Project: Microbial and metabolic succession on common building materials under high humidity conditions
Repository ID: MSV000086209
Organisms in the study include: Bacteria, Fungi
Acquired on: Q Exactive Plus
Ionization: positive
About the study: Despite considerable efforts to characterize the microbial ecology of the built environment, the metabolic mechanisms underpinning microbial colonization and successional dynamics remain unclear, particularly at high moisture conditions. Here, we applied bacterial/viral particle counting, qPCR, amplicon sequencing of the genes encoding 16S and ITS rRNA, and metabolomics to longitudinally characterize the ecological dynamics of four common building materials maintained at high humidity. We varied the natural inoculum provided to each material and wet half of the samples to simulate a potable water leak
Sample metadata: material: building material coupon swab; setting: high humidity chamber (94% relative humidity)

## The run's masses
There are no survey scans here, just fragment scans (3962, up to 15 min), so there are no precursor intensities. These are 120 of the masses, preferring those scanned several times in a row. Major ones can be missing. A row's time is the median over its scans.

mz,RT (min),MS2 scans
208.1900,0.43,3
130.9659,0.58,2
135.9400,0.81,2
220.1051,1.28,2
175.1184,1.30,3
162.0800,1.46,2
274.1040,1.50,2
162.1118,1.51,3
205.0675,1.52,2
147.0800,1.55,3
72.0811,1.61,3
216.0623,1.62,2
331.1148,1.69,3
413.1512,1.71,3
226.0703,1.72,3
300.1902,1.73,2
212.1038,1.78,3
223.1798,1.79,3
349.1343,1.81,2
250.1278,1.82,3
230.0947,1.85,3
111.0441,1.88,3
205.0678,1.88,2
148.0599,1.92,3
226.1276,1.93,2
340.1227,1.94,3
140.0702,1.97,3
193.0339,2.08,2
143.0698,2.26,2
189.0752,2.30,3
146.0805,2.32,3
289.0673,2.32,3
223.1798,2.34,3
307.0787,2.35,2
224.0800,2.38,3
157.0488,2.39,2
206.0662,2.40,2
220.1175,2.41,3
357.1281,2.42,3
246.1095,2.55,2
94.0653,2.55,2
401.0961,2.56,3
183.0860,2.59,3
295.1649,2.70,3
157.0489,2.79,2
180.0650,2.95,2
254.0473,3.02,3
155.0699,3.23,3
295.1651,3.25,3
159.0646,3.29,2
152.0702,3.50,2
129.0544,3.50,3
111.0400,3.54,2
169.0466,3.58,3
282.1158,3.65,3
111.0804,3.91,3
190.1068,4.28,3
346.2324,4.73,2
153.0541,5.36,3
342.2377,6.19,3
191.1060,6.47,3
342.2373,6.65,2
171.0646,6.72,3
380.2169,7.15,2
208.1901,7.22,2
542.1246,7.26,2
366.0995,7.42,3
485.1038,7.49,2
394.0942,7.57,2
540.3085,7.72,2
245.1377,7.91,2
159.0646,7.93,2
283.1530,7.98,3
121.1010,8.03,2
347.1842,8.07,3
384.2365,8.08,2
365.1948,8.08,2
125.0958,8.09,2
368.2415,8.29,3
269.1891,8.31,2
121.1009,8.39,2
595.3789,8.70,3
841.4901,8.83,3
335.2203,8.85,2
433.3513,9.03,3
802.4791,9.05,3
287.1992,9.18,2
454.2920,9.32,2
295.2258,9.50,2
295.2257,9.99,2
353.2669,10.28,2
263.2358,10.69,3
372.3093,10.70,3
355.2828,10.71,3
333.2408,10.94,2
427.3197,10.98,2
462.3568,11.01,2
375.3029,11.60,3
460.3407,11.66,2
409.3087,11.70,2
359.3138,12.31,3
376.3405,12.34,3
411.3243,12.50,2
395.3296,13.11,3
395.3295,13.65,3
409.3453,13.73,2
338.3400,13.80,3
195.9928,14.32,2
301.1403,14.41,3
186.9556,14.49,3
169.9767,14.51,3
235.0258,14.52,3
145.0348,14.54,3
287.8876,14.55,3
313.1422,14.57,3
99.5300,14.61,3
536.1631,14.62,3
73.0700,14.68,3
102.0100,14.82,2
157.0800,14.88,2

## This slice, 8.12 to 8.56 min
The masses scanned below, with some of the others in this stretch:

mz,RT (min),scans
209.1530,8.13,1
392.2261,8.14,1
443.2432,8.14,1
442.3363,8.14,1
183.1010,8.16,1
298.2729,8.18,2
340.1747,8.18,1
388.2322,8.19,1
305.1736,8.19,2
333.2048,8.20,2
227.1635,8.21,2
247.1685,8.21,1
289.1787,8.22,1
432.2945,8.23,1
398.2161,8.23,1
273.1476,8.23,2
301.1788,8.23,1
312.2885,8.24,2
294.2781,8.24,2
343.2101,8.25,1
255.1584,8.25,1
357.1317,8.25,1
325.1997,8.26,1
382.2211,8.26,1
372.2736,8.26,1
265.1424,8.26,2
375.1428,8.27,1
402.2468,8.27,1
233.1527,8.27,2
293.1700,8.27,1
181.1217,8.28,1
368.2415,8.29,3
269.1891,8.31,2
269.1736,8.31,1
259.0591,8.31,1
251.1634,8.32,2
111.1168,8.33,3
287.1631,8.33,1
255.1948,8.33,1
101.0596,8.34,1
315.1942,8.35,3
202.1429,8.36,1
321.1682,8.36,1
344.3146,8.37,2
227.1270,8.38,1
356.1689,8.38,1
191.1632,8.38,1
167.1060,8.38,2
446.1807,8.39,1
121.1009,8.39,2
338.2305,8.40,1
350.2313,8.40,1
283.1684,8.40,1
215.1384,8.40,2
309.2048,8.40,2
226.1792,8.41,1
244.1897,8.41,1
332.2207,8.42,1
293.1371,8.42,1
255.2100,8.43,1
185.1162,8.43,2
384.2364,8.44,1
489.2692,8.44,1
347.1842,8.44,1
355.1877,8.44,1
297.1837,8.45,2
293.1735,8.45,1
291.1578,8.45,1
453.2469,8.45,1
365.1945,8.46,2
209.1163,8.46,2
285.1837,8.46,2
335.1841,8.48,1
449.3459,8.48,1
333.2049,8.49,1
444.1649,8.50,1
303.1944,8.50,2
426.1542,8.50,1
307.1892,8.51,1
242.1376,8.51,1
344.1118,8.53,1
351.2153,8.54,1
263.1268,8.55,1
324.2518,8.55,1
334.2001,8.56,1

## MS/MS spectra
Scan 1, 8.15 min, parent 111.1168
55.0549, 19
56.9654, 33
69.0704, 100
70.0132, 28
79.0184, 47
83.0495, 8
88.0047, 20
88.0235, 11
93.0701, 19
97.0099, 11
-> Tentative composition C8H15+. A better scan would help confirm this.

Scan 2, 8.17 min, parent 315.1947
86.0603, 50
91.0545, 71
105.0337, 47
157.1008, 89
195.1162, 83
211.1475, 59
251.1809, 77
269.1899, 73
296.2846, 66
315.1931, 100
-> Neutral losses: CH2O2 to 269.1899. By mass alone: 157.1008 C12H13+, 91.0545 C7H7+, 86.0603 C4H8NO+. Commonly read as 91.0545 (benzyl or tropylium), though other structures fit. No confident formula. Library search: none.

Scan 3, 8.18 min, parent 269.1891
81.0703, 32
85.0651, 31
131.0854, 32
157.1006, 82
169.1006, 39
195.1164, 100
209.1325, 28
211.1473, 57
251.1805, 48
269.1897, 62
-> Composition C19H25O+; not identified further. Confidence 1.00.
Annotated peaks:
269.1897 precursor
211.1473 C16H19+ (C3H6O lost)
209.1325 C16H17+ (C3H8O lost)
195.1164 C15H15+ (C4H10O lost)
169.1006 C13H13+ (C6H12O lost)
157.1006 C12H13+ (C7H12O lost)
131.0854 C10H11+ (C9H14O lost)
85.0651 C5H9O+ (C14H16 lost)
81.0703 C6H9+ (C13H16O lost)

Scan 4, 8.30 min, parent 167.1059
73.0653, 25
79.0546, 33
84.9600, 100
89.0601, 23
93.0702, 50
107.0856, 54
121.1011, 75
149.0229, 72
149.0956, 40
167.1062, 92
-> C10H15O2+; most likely C10H14O2 as [M+H]+. No structure assigned. Confidence 0.80.
Annotated peaks:
167.1062 precursor
149.0956 C10H13O+ (H2O lost)
121.1011 C9H13+ (CH2O2 lost)
107.0856 C8H11+ (C2H4O2 lost)
93.0702 C7H9+ (C3H6O2 lost)
79.0546 C6H7+ (C4H8O2 lost)
73.0653 C4H9O+ (C6H6O lost)
Structure candidates for C10H14O2 [M+H]+, most likely first:
C=C(C)C1CC(=O)C2(C)OC2C1: 18%
Nepetalactone, CC1=COC(=O)C2C(C)CCC12: 11%
Wine lactone, CC1=CC2OC(=O)C(C)C2CC1: 7%
something else: 64%

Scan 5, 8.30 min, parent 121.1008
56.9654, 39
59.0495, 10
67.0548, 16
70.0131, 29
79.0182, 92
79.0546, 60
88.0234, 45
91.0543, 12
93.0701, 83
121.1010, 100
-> Composition C9H13+; not identified further. A better scan would help confirm this.

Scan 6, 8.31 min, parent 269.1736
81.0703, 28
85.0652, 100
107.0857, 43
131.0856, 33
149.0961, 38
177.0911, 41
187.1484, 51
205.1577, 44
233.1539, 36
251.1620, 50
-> C15H25O4+; most likely C15H24O4 as [M+H]+. No structure assigned. Confidence 0.79.
Annotated peaks:
233.1539 C15H21O2+ (2 H2O lost)
205.1577 C14H21O+ (CH2O2 + H2O lost)
187.1484 C14H19+
149.0961 C10H13O+ (C5H12O3 lost)
131.0856 C10H11+
107.0857 C8H11+ (C7H14O4 lost)
85.0652 C5H9O+ (C10H16O3 lost)
81.0703 C6H9+ (C9H16O4 lost)

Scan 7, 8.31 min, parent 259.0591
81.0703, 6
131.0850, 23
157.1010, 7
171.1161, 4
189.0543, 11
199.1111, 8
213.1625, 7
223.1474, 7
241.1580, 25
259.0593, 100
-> By mass alone: 131.0850 C10H11+, 81.0703 C6H9+. No confident formula. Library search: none.

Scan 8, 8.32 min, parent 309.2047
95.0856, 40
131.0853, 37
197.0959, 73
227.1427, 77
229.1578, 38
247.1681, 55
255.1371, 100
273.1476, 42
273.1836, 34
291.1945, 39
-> Composition C18H29O4+; not identified further. Confidence 0.95.
Annotated peaks:
291.1945 C18H27O3+ (H2O lost)
273.1836 C18H25O2+ (2 H2O lost)
247.1681 C16H23O2+ (C2H6O2 lost)
229.1578 C16H21O+
227.1427 C16H19O+
131.0853 C10H11+ (C8H18O4 lost)
95.0856 C7H11+

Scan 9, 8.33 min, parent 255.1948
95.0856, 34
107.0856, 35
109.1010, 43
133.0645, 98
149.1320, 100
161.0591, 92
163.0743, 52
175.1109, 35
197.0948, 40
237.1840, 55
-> C15H27O3+; most likely C15H26O3 as [M+H]+. No structure assigned. Confidence 0.89.
Annotated peaks:
237.1840 C15H25O2+ (H2O lost)
175.1109 C12H15O+
149.1320 C11H17+ (C4H10O3 lost)
133.0645 C9H9O+
109.1010 C8H13+ (C7H14O3 lost)
107.0856 C8H11+ (C7H16O3 lost)
95.0856 C7H11+ (C8H16O3 lost)

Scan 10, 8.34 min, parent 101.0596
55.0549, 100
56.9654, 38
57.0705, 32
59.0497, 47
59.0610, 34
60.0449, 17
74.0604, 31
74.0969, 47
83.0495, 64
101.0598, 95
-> [M+H]+ of C5H8O2; probably 5-valerolactone, O=C1CCCCO1 or a near isomer. Confidence 0.72.
Annotated peaks:
101.0598 precursor
83.0495 C5H7O+ (H2O lost)
59.0497 C3H7O+ (C2H2O lost)
57.0705 C4H9+ (CO2 lost)
55.0549 C4H7+ (CH2O2 lost)
Structure candidates for C5H8O2 [M+H]+, most likely first:
5-valerolactone, O=C1CCCCO1: 24%
pent-3-enoic acid, CC=CCC(=O)O: 5%
Gamma-Valerolactone, CC1CCC(=O)O1: 5%
3,3-Dimethylacrylic acid, CC(C)=CC(=O)O: 5%
something else: 61%

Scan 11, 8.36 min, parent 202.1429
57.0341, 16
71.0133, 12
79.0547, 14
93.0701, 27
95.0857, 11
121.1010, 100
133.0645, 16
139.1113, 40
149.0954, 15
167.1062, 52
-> C10H20NO3+; most likely C10H16O3 as [M+NH4]+. No structure assigned. Confidence 0.99.
Annotated peaks:
167.1062 C10H15O2+ (H2O + NH3 lost)
149.0954 C10H13O+ (2 H2O + NH3 lost)
139.1113 C9H15O+ (CH5NO2 lost)
121.1010 C9H13+
95.0857 C7H11+ (C3H9NO3 lost)
93.0701 C7H9+
79.0547 C6H7+
71.0133 C3H3O2+ (C7H17NO lost)
57.0341 C3H5O+ (C7H15NO2 lost)

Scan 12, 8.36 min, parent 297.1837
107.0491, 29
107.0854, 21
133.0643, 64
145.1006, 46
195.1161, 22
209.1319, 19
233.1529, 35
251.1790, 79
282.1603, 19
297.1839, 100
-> Composition C20H25O2+; not identified further. Confidence 1.00.
Annotated peaks:
297.1839 precursor
282.1603 C19H22O2+•
251.1790 C19H23+ (CH2O2 lost)
233.1529 C15H21O2+ (C5H4 lost)
209.1319 C16H17+ (C4H8O2 lost)
195.1161 C15H15+ (C5H10O2 lost)
145.1006 C11H13+ (C9H12O2 lost)
133.0643 C9H9O+ (C11H16O lost)
107.0854 C8H11+ (C12H14O2 lost)
107.0491 C7H7O+ (C13H18O lost)

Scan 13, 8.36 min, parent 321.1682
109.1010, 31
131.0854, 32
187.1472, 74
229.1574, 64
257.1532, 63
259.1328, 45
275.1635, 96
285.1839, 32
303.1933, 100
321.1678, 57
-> C18H25O5+; most likely C18H24O5 as [M+H]+. No structure assigned. Confidence 0.79.
Annotated peaks:
321.1678 precursor
275.1635 C17H23O3+ (CH2O2 lost)
259.1328 C16H19O3+ (C2H6O2 lost)
257.1532 C17H21O2+ (CH2O2 + H2O lost)
229.1574 C16H21O+ (C2H4O4 lost)
187.1472 C14H19+ (C4H6O5 lost)
131.0854 C10H11+ (C8H14O5 lost)
109.1010 C8H13+

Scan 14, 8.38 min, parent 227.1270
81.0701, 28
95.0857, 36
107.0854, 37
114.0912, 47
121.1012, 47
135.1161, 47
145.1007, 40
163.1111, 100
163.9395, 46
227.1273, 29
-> C12H19O4+; most likely C12H18O4 as [M+H]+. No structure assigned. Confidence 0.87.
Annotated peaks:
227.1273 precursor
163.1111 C11H15O+ (CH2O2 + H2O lost)
145.1007 C11H13+
135.1161 C10H15+ (C2H4O4 lost)
121.1012 C9H13+ (C3H6O4 lost)
107.0854 C8H11+ (C4H8O4 lost)
95.0857 C7H11+ (C5H8O4 lost)
81.0701 C6H9+ (C6H10O4 lost)

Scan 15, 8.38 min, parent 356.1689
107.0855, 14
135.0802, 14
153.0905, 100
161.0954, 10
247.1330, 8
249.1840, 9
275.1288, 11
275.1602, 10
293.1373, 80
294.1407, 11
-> C17H26NO7+; most likely C17H22O7 as [M+NH4]+. No structure assigned. Confidence 0.85.
Annotated peaks:
293.1373 C16H21O5+ (CH5NO2 lost)
275.1288 C16H19O4+
249.1840 C16H25O2+ (CHNO5 lost)
247.1330 C15H19O3+ (C2H7NO4 lost)
161.0954 C11H13O+ (C6H13NO6 lost)
153.0905 C9H13O2+
135.0802 C9H11O+
107.0855 C8H11+

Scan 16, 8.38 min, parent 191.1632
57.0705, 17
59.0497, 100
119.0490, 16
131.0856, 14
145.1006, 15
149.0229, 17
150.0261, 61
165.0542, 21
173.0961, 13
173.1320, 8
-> Tentative composition C10H23O3+.

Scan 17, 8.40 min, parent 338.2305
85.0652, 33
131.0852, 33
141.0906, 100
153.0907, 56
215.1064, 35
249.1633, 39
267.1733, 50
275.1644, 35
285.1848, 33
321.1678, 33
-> Tentative composition C19H32NO4+. A better scan would help confirm this. Confidence 0.71.
Annotated peaks:
285.1848 C19H25O2+ (2 H2O + NH3 lost)
275.1644 C17H23O3+
267.1733 C19H23O+
249.1633 C19H21+
153.0907 C9H13O2+ (C10H19NO2 lost)
141.0906 C8H13O2+ (C11H19NO2 lost)
131.0852 C10H11+
85.0652 C5H9O+

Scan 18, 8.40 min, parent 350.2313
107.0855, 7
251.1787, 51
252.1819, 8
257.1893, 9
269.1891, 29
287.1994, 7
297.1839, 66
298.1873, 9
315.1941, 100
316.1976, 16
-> Composition C20H32NO4+; not identified further. Confidence 1.00.
Annotated peaks:
315.1941 C20H27O3+ (H2O + NH3 lost)
297.1839 C20H25O2+ (2 H2O + NH3 lost)
287.1994 C19H27O2+ (CH5NO2 lost)
269.1891 C19H25O+
257.1893 C18H25O+ (C2H7NO3 lost)
251.1787 C19H23+
107.0855 C8H11+

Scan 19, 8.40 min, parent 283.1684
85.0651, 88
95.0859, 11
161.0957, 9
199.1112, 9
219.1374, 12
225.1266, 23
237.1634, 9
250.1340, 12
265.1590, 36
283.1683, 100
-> Composition C19H23O2+; not identified further. Confidence 0.99.
Annotated peaks:
283.1683 precursor
265.1590 C19H21O+ (H2O lost)
250.1340 C18H18O+•
237.1634 C18H21+ (CH2O2 lost)
225.1266 C16H17O+ (C3H6O lost)
219.1374 C14H19O2+ (C5H4 lost)
199.1112 C14H15O+ (C5H8O lost)
161.0957 C11H13O+ (C8H10O lost)
95.0859 C7H11+ (C12H12O2 lost)
85.0651 C5H9O+ (C14H14O lost)

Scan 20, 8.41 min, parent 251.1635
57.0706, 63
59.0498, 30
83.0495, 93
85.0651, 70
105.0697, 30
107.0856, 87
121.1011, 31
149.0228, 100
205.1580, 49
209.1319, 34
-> Elutes with scan 6, and the two masses fit one molecule, C15H24O4, as [M+H]+ there and [M+H-H2O]+ here. The ion is then C15H23O3+.
Annotated peaks:
205.1580 C14H21O+ (CH2O2 lost)
121.1011 C9H13+ (C6H10O3 lost)
107.0856 C8H11+ (C7H12O3 lost)
105.0697 C8H9+ (C7H14O3 lost)
85.0651 C5H9O+ (C10H14O2 lost)
83.0495 C5H7O+ (C10H16O2 lost)
59.0498 C3H7O+ (C12H16O2 lost)
57.0706 C4H9+ (C11H14O3 lost)

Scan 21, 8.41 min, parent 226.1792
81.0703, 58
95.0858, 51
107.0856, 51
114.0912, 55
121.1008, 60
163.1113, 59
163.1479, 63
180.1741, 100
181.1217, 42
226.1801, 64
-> Composition C13H24NO2+; not identified further. Confidence 0.97.
Annotated peaks:
226.1801 precursor
181.1217 C11H17O2+ (C2H7N lost)
180.1741 C12H22N+ (CH2O2 lost)
163.1479 C12H19+ (CH5NO2 lost)
163.1113 C11H15O+
121.1008 C9H13+ (C4H11NO2 lost)
114.0912 C6H12NO+ (C7H12O lost)
107.0856 C8H11+ (C5H13NO2 lost)
95.0858 C7H11+ (C6H13NO2 lost)
81.0703 C6H9+ (C7H15NO2 lost)

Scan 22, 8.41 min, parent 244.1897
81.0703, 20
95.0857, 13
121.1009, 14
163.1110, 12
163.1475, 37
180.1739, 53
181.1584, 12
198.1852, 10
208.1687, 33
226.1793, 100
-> C13H26NO3+; most likely C13H25NO3 as [M+H]+. No structure assigned. Confidence 0.96.
Annotated peaks:
226.1793 C13H24NO2+ (H2O lost)
208.1687 C13H22NO+ (2 H2O lost)
198.1852 C12H24NO+ (CH2O2 lost)
181.1584 C12H21O+ (CH5NO2 lost)
180.1739 C12H22N+ (CH2O2 + H2O lost)
163.1475 C12H19+
163.1110 C11H15O+
121.1009 C9H13+
95.0857 C7H11+ (C6H15NO3 lost)
81.0703 C6H9+ (C7H17NO3 lost)
Structure candidates for C13H25NO3 [M+H]+, most likely first:
13-amino-13-oxotridecanoic acid, NC(=O)CCCCCCCCCCCC(=O)O (in silico): 21%
something else: 79%

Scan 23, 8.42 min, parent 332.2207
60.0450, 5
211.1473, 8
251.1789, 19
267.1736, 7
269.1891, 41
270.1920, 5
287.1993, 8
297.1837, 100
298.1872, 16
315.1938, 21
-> Composition C20H30NO3+; not identified further. Confidence 1.00.
Annotated peaks:
315.1938 C20H27O3+ (NH3 lost)
297.1837 C20H25O2+ (H2O + NH3 lost)
287.1993 C19H27O2+ (CH3NO lost)
269.1891 C19H25O+ (CH5NO2 lost)
267.1736 C19H23O+
251.1789 C19H23+
211.1473 C16H19+ (C4H11NO3 lost)

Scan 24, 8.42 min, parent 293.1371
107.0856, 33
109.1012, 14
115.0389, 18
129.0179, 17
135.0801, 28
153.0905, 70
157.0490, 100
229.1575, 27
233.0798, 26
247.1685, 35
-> Composition C16H21O5+; not identified further. Confidence 0.94.
Annotated peaks:
233.0798 C13H13O4+ (C3H8O lost)
157.0490 C7H9O4+ (C9H12O lost)
153.0905 C9H13O2+ (C7H8O3 lost)
135.0801 C9H11O+ (C7H10O4 lost)
129.0179 C5H5O4+ (C11H16O lost)
115.0389 C5H7O3+ (C11H14O2 lost)
109.1012 C8H13+ (C8H8O5 lost)
107.0856 C8H11+ (C8H10O5 lost)

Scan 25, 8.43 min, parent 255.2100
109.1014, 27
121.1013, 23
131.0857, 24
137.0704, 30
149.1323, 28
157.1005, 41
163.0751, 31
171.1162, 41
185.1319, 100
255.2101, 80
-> Tentative composition C19H27+. Confidence 0.59.
Annotated peaks:
255.2101 precursor
185.1319 C14H17+ (C5H10 lost)
171.1162 C13H15+ (C6H12 lost)
157.1005 C12H13+ (C7H14 lost)
149.1323 C11H17+ (C8H10 lost)
131.0857 C10H11+ (C9H16 lost)
121.1013 C9H13+ (C10H14 lost)
109.1014 C8H13+ (C11H14 lost)

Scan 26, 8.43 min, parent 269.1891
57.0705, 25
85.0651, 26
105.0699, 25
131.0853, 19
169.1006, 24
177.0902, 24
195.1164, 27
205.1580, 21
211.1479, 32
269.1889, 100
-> Composition C19H25O+; not identified further. Confidence 0.99.
Annotated peaks:
269.1889 precursor
211.1479 C16H19+ (C3H6O lost)
205.1580 C14H21O+ (C5H4 lost)
195.1164 C15H15+ (C4H10O lost)
169.1006 C13H13+ (C6H12O lost)
131.0853 C10H11+ (C9H14O lost)
105.0699 C8H9+ (C11H16O lost)
85.0651 C5H9O+ (C14H16 lost)
57.0705 C4H9+

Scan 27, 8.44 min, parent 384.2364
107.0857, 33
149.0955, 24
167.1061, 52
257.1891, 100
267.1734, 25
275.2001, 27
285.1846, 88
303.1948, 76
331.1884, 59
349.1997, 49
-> C20H34NO6+; most likely C20H30O6 as [M+NH4]+. No structure assigned. Confidence 0.94.
Annotated peaks:
349.1997 C20H29O5+ (H2O + NH3 lost)
303.1948 C19H27O3+
285.1846 C19H25O2+
275.2001 C18H27O2+ (C2H7NO4 lost)
267.1734 C19H23O+
257.1891 C18H25O+
167.1061 C10H15O2+
149.0955 C10H13O+
107.0857 C8H11+

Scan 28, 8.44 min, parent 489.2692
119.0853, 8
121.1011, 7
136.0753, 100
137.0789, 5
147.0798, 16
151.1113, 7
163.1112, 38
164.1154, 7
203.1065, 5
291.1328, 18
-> By mass alone: 121.1011 C9H13+, 119.0853 C9H11+. Candidate ion formulas, none certain: C25H37N4O6+, score 0.10. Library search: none.

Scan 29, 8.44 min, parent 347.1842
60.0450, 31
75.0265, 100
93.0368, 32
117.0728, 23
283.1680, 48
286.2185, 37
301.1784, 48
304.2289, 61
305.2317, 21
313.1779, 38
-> Tentative composition C20H27O5+. Some main peaks are unassigned, so the spectrum may be mixed.

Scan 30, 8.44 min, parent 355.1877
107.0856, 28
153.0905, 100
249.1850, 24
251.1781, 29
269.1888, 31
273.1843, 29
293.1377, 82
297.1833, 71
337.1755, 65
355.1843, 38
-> Tentative composition C20H28NaO4+. Another ion of the same compound would help confirm this. Confidence 0.64.
Annotated peaks:
355.1843 precursor
273.1843 C18H25O2+ (C2H3NaO2 lost)
269.1888 C19H25O+ (CH3NaO3 lost)
251.1781 C19H23+
249.1850 C16H25O2+ (C4H3NaO2 lost)
153.0905 C9H13O2+
107.0856 C8H11+

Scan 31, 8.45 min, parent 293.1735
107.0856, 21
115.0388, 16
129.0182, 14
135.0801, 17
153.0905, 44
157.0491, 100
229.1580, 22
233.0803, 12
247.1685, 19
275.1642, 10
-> Composition C17H25O4+; not identified further. Confidence 0.99.
Annotated peaks:
275.1642 C17H23O3+ (H2O lost)
247.1685 C16H23O2+ (CH2O2 lost)
229.1580 C16H21O+ (CH2O2 + H2O lost)
157.0491 C7H9O4+ (C10H16 lost)
153.0905 C9H13O2+ (C8H12O2 lost)
135.0801 C9H11O+ (C8H14O3 lost)
129.0182 C5H5O4+ (C12H20 lost)
115.0388 C5H7O3+ (C12H18O lost)
107.0856 C8H11+ (C9H14O4 lost)

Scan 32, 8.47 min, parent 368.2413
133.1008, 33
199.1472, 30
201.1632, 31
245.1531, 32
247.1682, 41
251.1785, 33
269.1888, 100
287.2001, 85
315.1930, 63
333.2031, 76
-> C20H34NO5+; most likely C20H30O5 as [M+NH4]+. No structure assigned. Confidence 0.80.
Annotated peaks:
287.2001 C19H27O2+
269.1888 C19H25O+
251.1785 C19H23+
247.1682 C16H23O2+ (C4H11NO3 lost)
201.1632 C15H21+ (C5H13NO5 lost)
199.1472 C15H19+
133.1008 C10H13+

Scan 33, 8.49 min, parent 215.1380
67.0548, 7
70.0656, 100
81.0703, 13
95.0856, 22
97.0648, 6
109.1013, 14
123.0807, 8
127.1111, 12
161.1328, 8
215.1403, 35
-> [M+H]+ of C10H18N2O3; probably H-Pro-Val-OH, CC(C)C(NC(=O)C1CCCN1)C(=O)O or a near isomer. Confidence 0.76. Class: Carboxylic acids and derivatives.
Annotated peaks:
215.1403 precursor
127.1111 C8H15O+ (C2H4N2O2 lost)
123.0807 C8H11O+ (C2H8N2O2 lost)
109.1013 C8H13+ (C2H6N2O3 lost)
97.0648 C6H9O+ (C4H10N2O2 lost)
95.0856 C7H11+ (C3H8N2O3 lost)
81.0703 C6H9+ (C4H10N2O3 lost)
70.0656 C4H8N+ (C6H11NO3 lost)
67.0548 C5H7+ (C5H12N2O3 lost)

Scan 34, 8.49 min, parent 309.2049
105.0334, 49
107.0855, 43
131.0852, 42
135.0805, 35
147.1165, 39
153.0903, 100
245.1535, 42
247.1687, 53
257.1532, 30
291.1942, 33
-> Composition C18H29O4+; not identified further. Confidence 0.93.
Annotated peaks:
291.1942 C18H27O3+ (H2O lost)
257.1532 C17H21O2+
247.1687 C16H23O2+ (C2H6O2 lost)
245.1535 C16H21O2+
153.0903 C9H13O2+ (C9H16O2 lost)
147.1165 C11H15+ (C7H14O4 lost)
135.0805 C9H11O+ (C9H18O3 lost)
131.0852 C10H11+ (C8H18O4 lost)
107.0855 C8H11+
105.0334 C7H5O+

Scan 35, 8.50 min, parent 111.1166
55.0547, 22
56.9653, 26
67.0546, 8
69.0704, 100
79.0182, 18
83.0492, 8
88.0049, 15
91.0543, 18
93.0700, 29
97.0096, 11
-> Composition C8H15+; not identified further. Confidence 1.00.
Annotated peaks:
69.0704 C5H9+ (C3H6 lost)
67.0546 C5H7+ (C3H8 lost)
55.0547 C4H7+ (C4H8 lost)

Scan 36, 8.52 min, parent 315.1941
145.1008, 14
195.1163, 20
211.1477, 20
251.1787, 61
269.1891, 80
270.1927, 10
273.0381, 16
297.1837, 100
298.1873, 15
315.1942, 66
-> Composition C20H27O3+; not identified further. Confidence 1.00. Class: Prenol lipids.
Annotated peaks:
315.1942 precursor
297.1837 C20H25O2+ (H2O lost)
269.1891 C19H25O+ (CH2O2 lost)
251.1787 C19H23+ (CH2O2 + H2O lost)
211.1477 C16H19+ (C4H8O3 lost)
195.1163 C15H15+ (C5H12O3 lost)
145.1008 C11H13+ (C9H14O3 lost)

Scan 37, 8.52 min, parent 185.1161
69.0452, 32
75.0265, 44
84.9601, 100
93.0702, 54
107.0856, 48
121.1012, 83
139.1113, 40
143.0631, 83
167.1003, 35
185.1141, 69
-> Neutral losses: CH2O2 to 139.1113, CH2O2 + H2O to 121.1012. By mass alone: 121.1012 C9H13+, 107.0856 C8H11+, 93.0702 C7H9+. No confident formula. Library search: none.

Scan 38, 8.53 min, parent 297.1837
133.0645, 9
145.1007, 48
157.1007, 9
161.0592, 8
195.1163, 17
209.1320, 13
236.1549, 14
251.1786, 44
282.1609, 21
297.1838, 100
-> Composition C20H25O2+; not identified further. Confidence 1.00. Class: Prenol lipids.
Annotated peaks:
297.1838 precursor
282.1609 C19H22O2+•
251.1786 C19H23+ (CH2O2 lost)
236.1549 C18H20+•
209.1320 C16H17+ (C4H8O2 lost)
195.1163 C15H15+ (C5H10O2 lost)
161.0592 C10H9O2+ (C10H16 lost)
157.1007 C12H13+ (C8H12O2 lost)
145.1007 C11H13+ (C9H12O2 lost)
133.0645 C9H9O+ (C11H16O lost)

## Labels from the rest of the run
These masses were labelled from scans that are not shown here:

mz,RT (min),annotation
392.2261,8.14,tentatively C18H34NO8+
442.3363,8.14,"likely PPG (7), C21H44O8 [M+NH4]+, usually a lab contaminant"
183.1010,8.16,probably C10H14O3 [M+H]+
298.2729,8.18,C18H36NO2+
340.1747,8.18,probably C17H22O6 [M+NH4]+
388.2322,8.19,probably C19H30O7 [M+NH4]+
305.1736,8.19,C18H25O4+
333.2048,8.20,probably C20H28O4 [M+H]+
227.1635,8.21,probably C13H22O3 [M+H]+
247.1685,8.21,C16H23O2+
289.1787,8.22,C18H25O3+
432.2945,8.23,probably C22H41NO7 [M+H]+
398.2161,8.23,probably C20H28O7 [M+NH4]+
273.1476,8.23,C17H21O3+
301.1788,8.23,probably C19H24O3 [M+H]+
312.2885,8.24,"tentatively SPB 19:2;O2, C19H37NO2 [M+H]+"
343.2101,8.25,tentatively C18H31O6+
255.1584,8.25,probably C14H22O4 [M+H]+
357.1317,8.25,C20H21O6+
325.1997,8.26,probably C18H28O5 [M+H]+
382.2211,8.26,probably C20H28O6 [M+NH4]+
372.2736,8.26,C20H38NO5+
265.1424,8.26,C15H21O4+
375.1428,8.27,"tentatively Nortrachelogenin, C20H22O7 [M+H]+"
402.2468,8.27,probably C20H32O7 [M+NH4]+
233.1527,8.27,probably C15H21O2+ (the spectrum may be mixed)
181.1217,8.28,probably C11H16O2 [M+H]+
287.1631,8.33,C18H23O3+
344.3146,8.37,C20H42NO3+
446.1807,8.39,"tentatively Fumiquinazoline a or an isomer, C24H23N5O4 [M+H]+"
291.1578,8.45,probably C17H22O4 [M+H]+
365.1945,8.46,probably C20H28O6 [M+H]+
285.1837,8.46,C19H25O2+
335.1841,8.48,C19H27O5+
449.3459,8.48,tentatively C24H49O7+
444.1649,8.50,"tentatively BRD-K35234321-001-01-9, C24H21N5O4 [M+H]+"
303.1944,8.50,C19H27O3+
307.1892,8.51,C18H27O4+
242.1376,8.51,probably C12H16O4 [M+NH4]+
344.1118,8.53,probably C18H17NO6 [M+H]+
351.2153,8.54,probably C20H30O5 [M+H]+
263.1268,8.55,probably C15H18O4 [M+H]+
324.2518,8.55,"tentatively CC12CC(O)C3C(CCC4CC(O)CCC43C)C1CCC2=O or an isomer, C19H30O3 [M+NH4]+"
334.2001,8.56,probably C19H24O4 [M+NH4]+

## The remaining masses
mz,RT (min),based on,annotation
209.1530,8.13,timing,probably [M+H-H2O]+ of the molecule that gives 227.1635 (C13H22O3)
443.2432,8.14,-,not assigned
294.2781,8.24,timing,probably [M+H-H2O]+ of the molecule that gives 312.2885 (tentatively SPB 19:2;O2)
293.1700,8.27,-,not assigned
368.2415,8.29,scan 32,probably C20H30O5 [M+NH4]+
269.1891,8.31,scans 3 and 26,C19H25O+
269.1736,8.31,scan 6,probably C15H24O4 [M+H]+
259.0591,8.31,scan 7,not assigned
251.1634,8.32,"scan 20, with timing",probably [M+H-H2O]+ of the molecule that gives 269.1736 (C15H24O4)
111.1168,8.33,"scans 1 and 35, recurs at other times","tentatively C8H15+ (perhaps background, or a peak's tail)"
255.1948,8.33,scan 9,probably C15H26O3 [M+H]+
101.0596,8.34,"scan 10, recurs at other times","likely 5-valerolactone or an isomer, C5H8O2 [M+H]+ (perhaps background, or a peak's tail)"
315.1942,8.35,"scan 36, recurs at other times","C20H27O3+ (perhaps background, or a peak's tail)"
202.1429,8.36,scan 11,probably C10H16O3 [M+NH4]+
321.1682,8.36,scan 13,probably C18H24O5 [M+H]+
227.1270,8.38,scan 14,probably C12H18O4 [M+H]+
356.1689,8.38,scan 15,probably C17H22O7 [M+NH4]+
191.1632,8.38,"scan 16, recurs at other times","tentatively C10H23O3+ (perhaps background, or a peak's tail)"
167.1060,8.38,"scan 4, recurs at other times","probably C10H14O2 [M+H]+ (perhaps background, or a peak's tail)"
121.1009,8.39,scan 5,probably C9H13+
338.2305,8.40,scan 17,tentatively C19H32NO4+
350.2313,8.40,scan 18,C20H32NO4+
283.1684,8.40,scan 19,C19H23O2+
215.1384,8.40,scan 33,"likely H-Pro-Val-OH or an isomer, C10H18N2O3 [M+H]+"
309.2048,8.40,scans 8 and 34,C18H29O4+
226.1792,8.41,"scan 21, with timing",probably [M+H-H2O]+ of the molecule that gives 244.1897 (C13H25NO3)
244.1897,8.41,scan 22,probably C13H25NO3 [M+H]+
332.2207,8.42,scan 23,C20H30NO3+
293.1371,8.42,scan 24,C16H21O5+
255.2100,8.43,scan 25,tentatively C19H27+
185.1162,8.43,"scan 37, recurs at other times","not assigned (perhaps background, or a peak's tail)"
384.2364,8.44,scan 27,probably C20H30O6 [M+NH4]+
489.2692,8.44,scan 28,not assigned
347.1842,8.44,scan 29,tentatively C20H27O5+ (the spectrum may be mixed)
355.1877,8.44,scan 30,tentatively C20H28NaO4+
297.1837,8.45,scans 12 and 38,C20H25O2+
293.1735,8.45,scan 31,C17H25O4+
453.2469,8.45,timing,probably [2M+H]+ of the molecule that gives 227.1270 (C12H18O4)
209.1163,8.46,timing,probably [M+H-H2O]+ of the molecule that gives 227.1270 (C12H18O4)
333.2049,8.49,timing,probably [M+H-H2O]+ of the molecule that gives 351.2153 (C20H30O5)
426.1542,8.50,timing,probably [M+H-H2O]+ of the molecule that gives 444.1649 (tentatively BRD-K35234321-001-01-9)

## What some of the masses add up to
- At 8.21 min, 2 masses probably come from one molecule, C13H22O3: 227.1635 [M+H]+ and 209.1530 [M+H-H2O]+.
- At 8.24 min, 2 masses probably come from one molecule, tentatively SPB 19:2;O2 (C19H37NO2): 312.2885 [M+H]+ and 294.2781 [M+H-H2O]+.
- At 8.31 min, 2 masses probably come from one molecule, C15H24O4: 269.1736 [M+H]+ and 251.1634 [M+H-H2O]+.
- At 8.38 min, 3 masses probably come from one molecule, C12H18O4: 227.1270 [M+H]+, 209.1163 [M+H-H2O]+ and 453.2469 [2M+H]+.
- At 8.41 min, 2 masses probably come from one molecule, C13H25NO3: 244.1897 [M+H]+ and 226.1792 [M+H-H2O]+.
- At 8.50 min, 2 masses probably come from one molecule, tentatively BRD-K35234321-001-01-9 (C24H21N5O4): 444.1649 [M+H]+ and 426.1542 [M+H-H2O]+.
- At 8.54 min, 2 masses probably come from one molecule, C20H30O5: 351.2153 [M+H]+ and 333.2049 [M+H-H2O]+.